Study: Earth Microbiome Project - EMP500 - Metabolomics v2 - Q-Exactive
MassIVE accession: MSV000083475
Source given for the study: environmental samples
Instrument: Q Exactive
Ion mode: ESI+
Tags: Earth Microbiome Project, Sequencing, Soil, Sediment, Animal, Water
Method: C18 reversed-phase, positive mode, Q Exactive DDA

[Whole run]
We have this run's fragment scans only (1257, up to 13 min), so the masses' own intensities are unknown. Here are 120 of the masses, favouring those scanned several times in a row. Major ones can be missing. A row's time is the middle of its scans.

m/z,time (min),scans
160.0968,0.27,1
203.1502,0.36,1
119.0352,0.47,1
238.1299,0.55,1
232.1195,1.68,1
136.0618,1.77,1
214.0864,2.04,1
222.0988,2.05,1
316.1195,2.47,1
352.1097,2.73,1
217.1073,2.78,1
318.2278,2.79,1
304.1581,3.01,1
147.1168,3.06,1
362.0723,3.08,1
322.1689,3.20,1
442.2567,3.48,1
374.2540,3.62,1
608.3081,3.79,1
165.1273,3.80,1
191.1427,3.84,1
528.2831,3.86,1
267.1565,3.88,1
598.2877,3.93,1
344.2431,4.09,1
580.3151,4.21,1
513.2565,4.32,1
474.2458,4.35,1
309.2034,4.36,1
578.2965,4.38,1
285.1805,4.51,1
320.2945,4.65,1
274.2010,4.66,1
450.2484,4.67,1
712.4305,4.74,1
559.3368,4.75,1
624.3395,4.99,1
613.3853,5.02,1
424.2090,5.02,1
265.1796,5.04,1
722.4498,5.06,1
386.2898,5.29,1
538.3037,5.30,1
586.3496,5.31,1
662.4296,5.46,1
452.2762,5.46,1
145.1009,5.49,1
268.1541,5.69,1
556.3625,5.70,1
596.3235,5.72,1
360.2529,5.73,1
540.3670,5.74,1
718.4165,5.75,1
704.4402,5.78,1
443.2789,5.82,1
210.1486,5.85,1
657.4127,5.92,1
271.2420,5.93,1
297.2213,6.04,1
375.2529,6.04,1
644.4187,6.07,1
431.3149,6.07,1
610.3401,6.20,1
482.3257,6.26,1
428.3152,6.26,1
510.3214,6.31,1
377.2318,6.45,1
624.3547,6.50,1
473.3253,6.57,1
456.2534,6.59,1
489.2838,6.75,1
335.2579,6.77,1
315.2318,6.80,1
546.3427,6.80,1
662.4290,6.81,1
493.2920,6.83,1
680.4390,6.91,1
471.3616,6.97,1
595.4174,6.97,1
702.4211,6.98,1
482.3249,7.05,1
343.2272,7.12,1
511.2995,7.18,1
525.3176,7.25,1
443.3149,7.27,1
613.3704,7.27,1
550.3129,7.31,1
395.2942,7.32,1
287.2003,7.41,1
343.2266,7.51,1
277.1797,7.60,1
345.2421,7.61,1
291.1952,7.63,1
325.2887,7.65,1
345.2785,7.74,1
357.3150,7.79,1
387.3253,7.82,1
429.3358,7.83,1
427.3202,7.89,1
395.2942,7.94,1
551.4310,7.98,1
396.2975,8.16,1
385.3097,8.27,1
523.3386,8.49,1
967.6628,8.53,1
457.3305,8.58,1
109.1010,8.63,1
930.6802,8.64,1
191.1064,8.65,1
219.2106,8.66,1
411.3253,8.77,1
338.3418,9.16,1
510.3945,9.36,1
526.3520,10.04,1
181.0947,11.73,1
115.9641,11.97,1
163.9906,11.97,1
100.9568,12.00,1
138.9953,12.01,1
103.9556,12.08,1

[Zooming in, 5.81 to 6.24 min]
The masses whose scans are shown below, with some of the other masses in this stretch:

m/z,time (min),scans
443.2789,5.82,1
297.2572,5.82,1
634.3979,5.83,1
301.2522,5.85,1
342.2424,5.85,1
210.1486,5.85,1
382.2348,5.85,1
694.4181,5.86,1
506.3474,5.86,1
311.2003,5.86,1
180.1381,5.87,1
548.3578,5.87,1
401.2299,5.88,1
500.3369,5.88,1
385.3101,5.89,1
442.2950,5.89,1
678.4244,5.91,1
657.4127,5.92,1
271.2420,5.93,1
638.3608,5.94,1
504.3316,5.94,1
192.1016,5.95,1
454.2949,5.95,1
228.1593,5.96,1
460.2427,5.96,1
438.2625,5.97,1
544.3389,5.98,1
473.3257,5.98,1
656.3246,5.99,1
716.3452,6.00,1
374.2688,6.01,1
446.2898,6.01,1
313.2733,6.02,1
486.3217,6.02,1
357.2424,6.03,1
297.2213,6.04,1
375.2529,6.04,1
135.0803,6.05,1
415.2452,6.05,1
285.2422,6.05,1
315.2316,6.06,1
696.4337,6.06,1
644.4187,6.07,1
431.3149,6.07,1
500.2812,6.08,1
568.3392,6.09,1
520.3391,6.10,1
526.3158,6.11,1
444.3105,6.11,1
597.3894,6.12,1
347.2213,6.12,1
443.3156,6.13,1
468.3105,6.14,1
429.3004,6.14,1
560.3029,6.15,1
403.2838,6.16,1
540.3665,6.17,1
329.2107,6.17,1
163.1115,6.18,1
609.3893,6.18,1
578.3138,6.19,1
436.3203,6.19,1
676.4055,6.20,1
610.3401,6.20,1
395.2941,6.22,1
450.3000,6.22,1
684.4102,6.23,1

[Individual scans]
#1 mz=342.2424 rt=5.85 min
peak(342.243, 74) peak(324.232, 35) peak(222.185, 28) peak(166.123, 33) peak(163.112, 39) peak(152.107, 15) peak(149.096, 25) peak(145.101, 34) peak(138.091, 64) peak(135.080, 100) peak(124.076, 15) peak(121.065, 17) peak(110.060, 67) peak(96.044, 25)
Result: Fragment formulas: 163.112 C11H15O+, 138.091 C8H12NO+, 135.080 C9H11O+, 110.060 C6H8NO+. Ion formula C22H32NO2+; adduct and structure open. Confidence 0.99.

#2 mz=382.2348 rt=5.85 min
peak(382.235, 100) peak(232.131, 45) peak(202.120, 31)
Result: Assigned ions: 232.131 C12H19NNaO2+, 202.120 C11H17NNaO+. Tentative composition C22H33NNaO3+. Confidence 0.83.

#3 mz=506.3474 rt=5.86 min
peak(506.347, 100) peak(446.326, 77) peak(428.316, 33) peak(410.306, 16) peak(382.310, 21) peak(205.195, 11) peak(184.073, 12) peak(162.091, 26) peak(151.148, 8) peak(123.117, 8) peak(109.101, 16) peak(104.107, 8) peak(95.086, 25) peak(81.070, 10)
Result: Ion formula C29H48NO6+; adduct and structure open. Confidence 1.00.

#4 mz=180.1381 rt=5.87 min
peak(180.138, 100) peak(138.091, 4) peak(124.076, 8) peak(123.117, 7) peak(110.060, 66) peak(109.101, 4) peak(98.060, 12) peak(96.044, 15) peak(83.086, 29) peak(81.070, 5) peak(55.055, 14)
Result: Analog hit: *NCCCCC with * = one 10:3 acyl chain | [M+H]+ | delta -56.0626 | -C4H8. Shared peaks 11, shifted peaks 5. Formula C11H17NO, [M+H]+. Likely change: C4H8 fewer (shorter chain).

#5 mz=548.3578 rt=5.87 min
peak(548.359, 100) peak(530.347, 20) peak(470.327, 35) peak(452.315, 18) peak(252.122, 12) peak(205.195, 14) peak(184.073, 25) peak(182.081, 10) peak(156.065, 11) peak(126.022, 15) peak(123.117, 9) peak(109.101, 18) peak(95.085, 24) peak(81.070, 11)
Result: Level 4: C31H50NO7+.

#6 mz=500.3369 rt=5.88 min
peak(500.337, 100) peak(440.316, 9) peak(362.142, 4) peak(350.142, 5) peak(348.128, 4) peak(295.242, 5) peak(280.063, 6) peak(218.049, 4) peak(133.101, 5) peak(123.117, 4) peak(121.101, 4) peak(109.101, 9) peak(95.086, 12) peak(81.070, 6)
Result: Tentative composition C30H46NO5+. Confidence 0.83.

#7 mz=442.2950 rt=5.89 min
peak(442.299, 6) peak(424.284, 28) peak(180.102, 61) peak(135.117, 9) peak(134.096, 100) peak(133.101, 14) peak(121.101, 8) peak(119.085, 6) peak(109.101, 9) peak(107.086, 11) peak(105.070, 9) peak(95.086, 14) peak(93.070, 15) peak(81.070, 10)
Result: Fragments: 424.284 C27H38NO3+, 180.102 C10H14NO2+, 134.096 C9H12N+, 93.070 C7H9+. Ion formula C27H40NO4+; adduct and structure open. Confidence 1.00. Likely class: Macrolide lactams.

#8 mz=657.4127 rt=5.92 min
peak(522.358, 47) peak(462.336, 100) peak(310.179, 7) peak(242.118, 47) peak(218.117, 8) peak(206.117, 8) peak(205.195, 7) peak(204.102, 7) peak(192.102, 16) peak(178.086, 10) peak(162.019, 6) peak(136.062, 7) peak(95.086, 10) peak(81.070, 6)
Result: Low-mass fragments fit 136.062 C5H6N5+, 95.086 C7H11+, 81.070 C6H9+.

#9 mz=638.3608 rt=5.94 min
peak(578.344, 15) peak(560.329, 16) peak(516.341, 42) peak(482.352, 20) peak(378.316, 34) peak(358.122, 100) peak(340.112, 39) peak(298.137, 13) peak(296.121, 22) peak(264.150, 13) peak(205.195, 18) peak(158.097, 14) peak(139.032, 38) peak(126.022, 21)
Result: Low-mass fragments fit 158.097 C11H12N+.

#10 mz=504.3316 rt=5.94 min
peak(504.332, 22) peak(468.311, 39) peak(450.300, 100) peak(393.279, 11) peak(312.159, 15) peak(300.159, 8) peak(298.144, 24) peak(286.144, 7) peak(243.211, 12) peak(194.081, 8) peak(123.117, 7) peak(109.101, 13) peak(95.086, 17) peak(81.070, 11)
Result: Ion formula C29H46NO6+; adduct and structure open. Confidence 1.00.

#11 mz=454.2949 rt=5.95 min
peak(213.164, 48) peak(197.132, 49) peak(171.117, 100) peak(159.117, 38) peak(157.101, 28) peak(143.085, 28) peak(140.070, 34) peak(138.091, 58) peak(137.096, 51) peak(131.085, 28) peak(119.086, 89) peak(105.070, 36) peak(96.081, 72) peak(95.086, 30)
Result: Fragment formulas: 197.132 C15H17+, 171.117 C13H15+, 138.091 C8H12NO+, 137.096 C9H13O+, 119.086 C9H11+, 96.081 C6H10N+. Ion formula C28H40NO4+; adduct and structure open. Confidence 0.96.

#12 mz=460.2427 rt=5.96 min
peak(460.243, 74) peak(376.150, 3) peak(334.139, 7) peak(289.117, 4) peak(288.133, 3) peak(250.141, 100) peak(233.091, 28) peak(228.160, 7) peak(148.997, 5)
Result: Likely formula C20H40NO7P ([M+Na]+, ion C20H40NNaO7P+). Confidence 0.71.

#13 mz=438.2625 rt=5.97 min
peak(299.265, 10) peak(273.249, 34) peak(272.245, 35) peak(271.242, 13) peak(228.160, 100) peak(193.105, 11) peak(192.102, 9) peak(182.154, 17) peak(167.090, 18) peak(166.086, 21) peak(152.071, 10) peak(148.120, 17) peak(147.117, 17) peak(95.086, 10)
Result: Elutes with scan 12, and the two masses fit one molecule, C20H40NO7P, as [M+Na]+ there and [M+H]+ here. From this scan alone: Tentative formulas, best first: C19H40N3O6S+ 0.23. Low-mass fragments fit 152.071 C8H10NO2+, 147.117 C11H15+, 95.086 C7H11+.

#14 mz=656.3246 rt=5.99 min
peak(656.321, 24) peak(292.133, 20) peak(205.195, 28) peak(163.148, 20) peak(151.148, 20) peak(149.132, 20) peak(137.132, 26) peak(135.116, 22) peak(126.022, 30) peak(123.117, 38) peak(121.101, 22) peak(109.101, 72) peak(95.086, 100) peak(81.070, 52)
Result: Tentative formulas, best first: C36H50NO8S+ 0.75. The first would be C36H49NO8S as [M+H]+. Low-mass fragments fit 149.132 C11H17+, 137.132 C10H17+, 109.101 C8H13+, 95.086 C7H11+, 81.070 C6H9+.

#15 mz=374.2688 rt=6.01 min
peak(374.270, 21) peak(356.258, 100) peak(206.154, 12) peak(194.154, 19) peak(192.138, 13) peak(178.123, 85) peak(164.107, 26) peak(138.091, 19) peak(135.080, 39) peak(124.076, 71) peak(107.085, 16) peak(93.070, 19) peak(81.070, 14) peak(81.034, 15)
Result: Peaks explained: 356.258 C23H34NO2+, 178.123 C11H16NO+. Ion formula C23H36NO3+; adduct and structure open. Confidence 0.99. Likely class: Prenol lipids.

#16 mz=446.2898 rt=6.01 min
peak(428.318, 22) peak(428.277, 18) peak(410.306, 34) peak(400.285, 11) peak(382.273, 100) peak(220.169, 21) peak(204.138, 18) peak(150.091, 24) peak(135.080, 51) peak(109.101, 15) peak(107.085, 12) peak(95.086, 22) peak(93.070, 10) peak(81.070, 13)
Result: Fragment formulas: 382.273 C25H36NO2+, 150.091 C9H12NO+, 135.080 C9H11O+. Likely formula C26H39NO5 ([M+H]+, ion C26H40NO5+). Confidence 0.83.

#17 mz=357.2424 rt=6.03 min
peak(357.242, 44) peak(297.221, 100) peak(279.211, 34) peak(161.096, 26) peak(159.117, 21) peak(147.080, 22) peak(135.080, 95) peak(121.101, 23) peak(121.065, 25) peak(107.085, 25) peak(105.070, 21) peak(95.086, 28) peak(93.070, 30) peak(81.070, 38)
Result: Fragment formulas: 297.221 C21H29O+, 81.070 C6H9+. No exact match. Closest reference: Pregnenolone acetate, CC(=O)OC1CCC2(C)C(=CCC3C2CCC2(C)C(C(C)=O)CCC32)C1 ([M+H]+ 359.2581), shifted by -2.0157 (-H2). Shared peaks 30, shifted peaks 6. Ion C23H33O3+, neutral C23H32O3. Treat the relationship as a lead only.

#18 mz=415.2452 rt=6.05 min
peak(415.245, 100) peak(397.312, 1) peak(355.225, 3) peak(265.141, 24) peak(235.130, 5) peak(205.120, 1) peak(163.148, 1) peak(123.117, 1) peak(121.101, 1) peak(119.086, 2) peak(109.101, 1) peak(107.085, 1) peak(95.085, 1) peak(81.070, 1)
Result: Assigned ions: 355.225 C21H32NaO3+, 265.141 C13H22NaO4+, 235.130 C12H20NaO3+, 119.086 C9H11+, 109.101 C8H13+, 95.085 C7H11+. Likely formula C23H36O5 ([M+Na]+, ion C23H36NaO5+). Confidence 0.94.

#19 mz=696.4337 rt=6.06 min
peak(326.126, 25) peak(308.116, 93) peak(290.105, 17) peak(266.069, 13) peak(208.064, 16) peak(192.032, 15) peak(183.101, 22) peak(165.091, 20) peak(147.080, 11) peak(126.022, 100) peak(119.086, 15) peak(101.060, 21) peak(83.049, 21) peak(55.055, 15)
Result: Low-mass fragments fit 119.086 C9H11+, 101.060 C5H9O2+, 83.049 C5H7O+, 55.055 C4H7+.

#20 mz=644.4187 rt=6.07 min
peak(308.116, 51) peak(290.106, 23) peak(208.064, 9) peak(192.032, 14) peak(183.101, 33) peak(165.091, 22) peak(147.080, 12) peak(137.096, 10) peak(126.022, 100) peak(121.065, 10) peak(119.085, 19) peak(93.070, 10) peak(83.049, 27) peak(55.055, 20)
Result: Tentative formulas, best first: C34H62NO8S+ 0.10. Low-mass fragments fit 137.096 C9H13O+, 119.085 C9H11+, 93.070 C7H9+, 83.049 C5H7O+, 55.055 C4H7+.

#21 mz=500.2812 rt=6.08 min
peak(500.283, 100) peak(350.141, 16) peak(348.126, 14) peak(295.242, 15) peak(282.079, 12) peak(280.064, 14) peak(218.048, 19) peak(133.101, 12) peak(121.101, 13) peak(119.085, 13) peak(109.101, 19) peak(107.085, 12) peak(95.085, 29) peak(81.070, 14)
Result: Tentative formulas, best first: C29H42NO4S+ 0.19. Low-mass fragments fit 119.085 C9H11+, 109.101 C8H13+, 107.085 C8H11+, 95.085 C7H11+, 81.070 C6H9+.

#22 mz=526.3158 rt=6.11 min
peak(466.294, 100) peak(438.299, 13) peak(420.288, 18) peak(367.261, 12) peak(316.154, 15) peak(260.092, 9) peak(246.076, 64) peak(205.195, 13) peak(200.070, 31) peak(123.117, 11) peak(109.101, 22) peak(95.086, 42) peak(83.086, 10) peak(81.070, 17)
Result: Assigned ions: 466.294 C29H40NO4+, 246.076 C13H12NO4+, 200.070 C12H10NO2+, 95.086 C7H11+. Tentative composition C31H44NO6+. Confidence 0.63.

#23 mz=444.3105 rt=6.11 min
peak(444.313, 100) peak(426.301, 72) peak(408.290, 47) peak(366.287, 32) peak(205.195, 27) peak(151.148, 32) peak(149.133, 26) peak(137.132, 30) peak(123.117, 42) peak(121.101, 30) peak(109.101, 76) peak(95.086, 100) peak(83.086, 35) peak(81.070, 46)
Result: Tentative composition C27H42NO4+. Confidence 0.78.

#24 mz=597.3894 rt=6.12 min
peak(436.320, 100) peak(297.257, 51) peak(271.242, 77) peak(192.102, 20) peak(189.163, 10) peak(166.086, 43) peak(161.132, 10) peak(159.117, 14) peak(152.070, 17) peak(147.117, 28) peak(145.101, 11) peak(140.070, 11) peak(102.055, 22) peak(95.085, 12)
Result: Tentative composition C35H53N2O6+. Confidence 0.78.

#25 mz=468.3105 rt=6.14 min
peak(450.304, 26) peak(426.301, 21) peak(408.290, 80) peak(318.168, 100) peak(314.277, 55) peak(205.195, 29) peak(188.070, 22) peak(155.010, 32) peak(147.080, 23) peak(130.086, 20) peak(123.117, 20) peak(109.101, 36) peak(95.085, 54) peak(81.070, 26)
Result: Tentative composition C22H47NO7P+. A better scan would help confirm this. Confidence 0.65.

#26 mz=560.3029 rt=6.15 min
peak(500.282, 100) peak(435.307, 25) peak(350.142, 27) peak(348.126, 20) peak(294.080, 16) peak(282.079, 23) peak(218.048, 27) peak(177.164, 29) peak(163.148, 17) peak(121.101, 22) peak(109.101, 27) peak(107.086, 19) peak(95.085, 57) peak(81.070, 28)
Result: Peaks explained: 500.282 C29H42NO4S+, 95.085 C7H11+. Tentative composition C31H46NO6S+. Confidence 0.65.

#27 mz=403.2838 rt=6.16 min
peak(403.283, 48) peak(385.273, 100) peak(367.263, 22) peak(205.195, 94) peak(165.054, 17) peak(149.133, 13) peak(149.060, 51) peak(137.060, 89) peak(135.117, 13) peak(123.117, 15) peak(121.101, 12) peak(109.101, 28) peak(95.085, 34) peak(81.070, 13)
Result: Ion formula C25H39O4+; adduct and structure open. Confidence 1.00.

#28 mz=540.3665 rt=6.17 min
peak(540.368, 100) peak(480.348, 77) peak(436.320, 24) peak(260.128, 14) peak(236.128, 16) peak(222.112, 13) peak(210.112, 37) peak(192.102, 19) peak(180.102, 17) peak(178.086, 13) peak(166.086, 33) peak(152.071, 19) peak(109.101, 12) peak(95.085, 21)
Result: Ion formula C33H50NO5+; adduct and structure open. Confidence 0.94.

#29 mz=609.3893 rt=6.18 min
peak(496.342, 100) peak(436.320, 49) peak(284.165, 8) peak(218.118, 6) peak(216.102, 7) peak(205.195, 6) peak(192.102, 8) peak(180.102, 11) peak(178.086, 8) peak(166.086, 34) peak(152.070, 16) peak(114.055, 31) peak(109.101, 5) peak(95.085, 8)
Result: Likely formula C36H52N2O6 ([M+H]+, ion C36H53N2O6+). Confidence 0.78.

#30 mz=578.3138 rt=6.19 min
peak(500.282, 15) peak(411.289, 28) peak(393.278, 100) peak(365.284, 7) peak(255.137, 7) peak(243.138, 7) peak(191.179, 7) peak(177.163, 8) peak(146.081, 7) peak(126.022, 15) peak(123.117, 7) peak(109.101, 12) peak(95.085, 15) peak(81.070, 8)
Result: Peaks explained: 500.282 C29H42NO4S+, 411.289 C27H39O3+, 393.278 C27H37O2+, 126.022 C2H8NO3S+, 109.101 C8H13+, 95.085 C7H11+. Tentative composition C31H48NO7S+. Confidence 0.76.

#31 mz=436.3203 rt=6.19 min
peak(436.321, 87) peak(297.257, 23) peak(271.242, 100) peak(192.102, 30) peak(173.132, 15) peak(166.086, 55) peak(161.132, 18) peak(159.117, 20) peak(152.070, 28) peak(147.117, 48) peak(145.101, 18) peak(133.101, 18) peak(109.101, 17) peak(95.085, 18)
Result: Fragments: 271.242 C20H31+, 166.086 C9H12NO2+, 161.132 C12H17+, 159.117 C12H15+, 147.117 C11H15+, 145.101 C11H13+. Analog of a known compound (CC(C=CC1=C(C)CCCC1(C)C)=CC=CC(C)=CCNC(Cc1ccccc1)C(=O)O); mass difference +2.0157, +H2. 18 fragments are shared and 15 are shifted. So [M+H]+ of C29H41NO2. Treat the relationship as a lead only.

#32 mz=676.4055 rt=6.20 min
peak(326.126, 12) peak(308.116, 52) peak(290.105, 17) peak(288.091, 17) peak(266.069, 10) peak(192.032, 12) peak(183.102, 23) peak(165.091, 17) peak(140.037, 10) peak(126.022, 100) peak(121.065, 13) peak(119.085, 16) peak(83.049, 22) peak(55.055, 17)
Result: Low-mass fragments fit 121.065 C8H9O+, 119.085 C9H11+, 83.049 C5H7O+, 55.055 C4H7+.

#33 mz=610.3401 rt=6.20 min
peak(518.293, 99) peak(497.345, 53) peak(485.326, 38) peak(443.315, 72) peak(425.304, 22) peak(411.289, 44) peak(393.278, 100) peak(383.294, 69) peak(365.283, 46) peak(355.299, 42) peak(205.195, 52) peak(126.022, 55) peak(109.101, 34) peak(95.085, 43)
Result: Assigned ions: 518.293 C29H44NO5S+, 443.315 C28H43O4+, 393.278 C27H37O2+, 383.294 C26H39O2+, 205.195 C15H25+, 126.022 C2H8NO3S+. Tentative composition C32H52NO8S+. Confidence 0.57.

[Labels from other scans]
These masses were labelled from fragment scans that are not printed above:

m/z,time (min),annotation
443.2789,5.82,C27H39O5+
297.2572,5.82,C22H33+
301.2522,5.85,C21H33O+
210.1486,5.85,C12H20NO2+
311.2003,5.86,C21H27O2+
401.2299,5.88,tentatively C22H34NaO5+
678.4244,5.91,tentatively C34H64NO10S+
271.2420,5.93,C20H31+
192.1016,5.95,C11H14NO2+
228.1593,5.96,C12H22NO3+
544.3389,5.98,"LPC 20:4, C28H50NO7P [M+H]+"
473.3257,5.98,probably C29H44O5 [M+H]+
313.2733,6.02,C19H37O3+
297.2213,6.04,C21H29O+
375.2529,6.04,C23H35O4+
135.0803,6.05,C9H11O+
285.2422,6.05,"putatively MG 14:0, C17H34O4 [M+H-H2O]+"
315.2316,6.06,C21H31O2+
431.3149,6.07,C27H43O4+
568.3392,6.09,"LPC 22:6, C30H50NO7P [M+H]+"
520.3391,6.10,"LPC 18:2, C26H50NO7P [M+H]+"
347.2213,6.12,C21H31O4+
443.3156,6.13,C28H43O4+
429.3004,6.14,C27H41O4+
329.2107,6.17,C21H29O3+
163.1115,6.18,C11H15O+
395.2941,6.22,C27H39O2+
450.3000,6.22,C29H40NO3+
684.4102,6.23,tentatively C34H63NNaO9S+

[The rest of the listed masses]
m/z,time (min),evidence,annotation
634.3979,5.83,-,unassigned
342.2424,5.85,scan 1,C22H32NO2+
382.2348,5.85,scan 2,tentatively C22H33NNaO3+
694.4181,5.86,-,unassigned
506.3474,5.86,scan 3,C29H48NO6+
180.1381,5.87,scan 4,probably C11H17NO [M+H]+
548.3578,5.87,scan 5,C31H50NO7+
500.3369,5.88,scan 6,tentatively C30H46NO5+
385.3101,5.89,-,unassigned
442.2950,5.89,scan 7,C27H40NO4+
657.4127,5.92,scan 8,unassigned
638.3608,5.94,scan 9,unassigned
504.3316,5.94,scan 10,C29H46NO6+
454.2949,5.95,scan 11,C28H40NO4+
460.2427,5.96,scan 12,probably C20H40NO7P [M+Na]+
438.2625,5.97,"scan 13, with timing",probably [M+H]+ of the molecule that gives 460.2427 (C20H40NO7P)
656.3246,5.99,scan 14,unassigned
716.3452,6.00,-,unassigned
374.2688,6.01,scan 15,C23H36NO3+
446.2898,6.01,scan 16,probably C26H39NO5 [M+H]+
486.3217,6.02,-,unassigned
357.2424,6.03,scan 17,probably C23H32O3 [M+H]+
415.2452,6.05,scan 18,probably C23H36O5 [M+Na]+
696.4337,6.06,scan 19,unassigned
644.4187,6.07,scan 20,unassigned
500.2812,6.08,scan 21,unassigned
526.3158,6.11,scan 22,tentatively C31H44NO6+
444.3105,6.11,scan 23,tentatively C27H42NO4+
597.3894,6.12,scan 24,tentatively C35H53N2O6+
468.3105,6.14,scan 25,tentatively C22H47NO7P+
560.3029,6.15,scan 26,tentatively C31H46NO6S+
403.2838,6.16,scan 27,C25H39O4+
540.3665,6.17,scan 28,C33H50NO5+
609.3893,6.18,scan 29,probably C36H52N2O6 [M+H]+
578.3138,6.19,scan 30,tentatively C31H48NO7S+
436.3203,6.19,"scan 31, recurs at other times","probably C29H41NO2 [M+H]+ (perhaps background, or a peak's tail)"
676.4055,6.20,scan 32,unassigned
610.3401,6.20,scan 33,tentatively C32H52NO8S+

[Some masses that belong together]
- At 5.96 min, 2 masses probably come from one molecule, C20H40NO7P: 460.2427 [M+Na]+ and 438.2625 [M+H]+.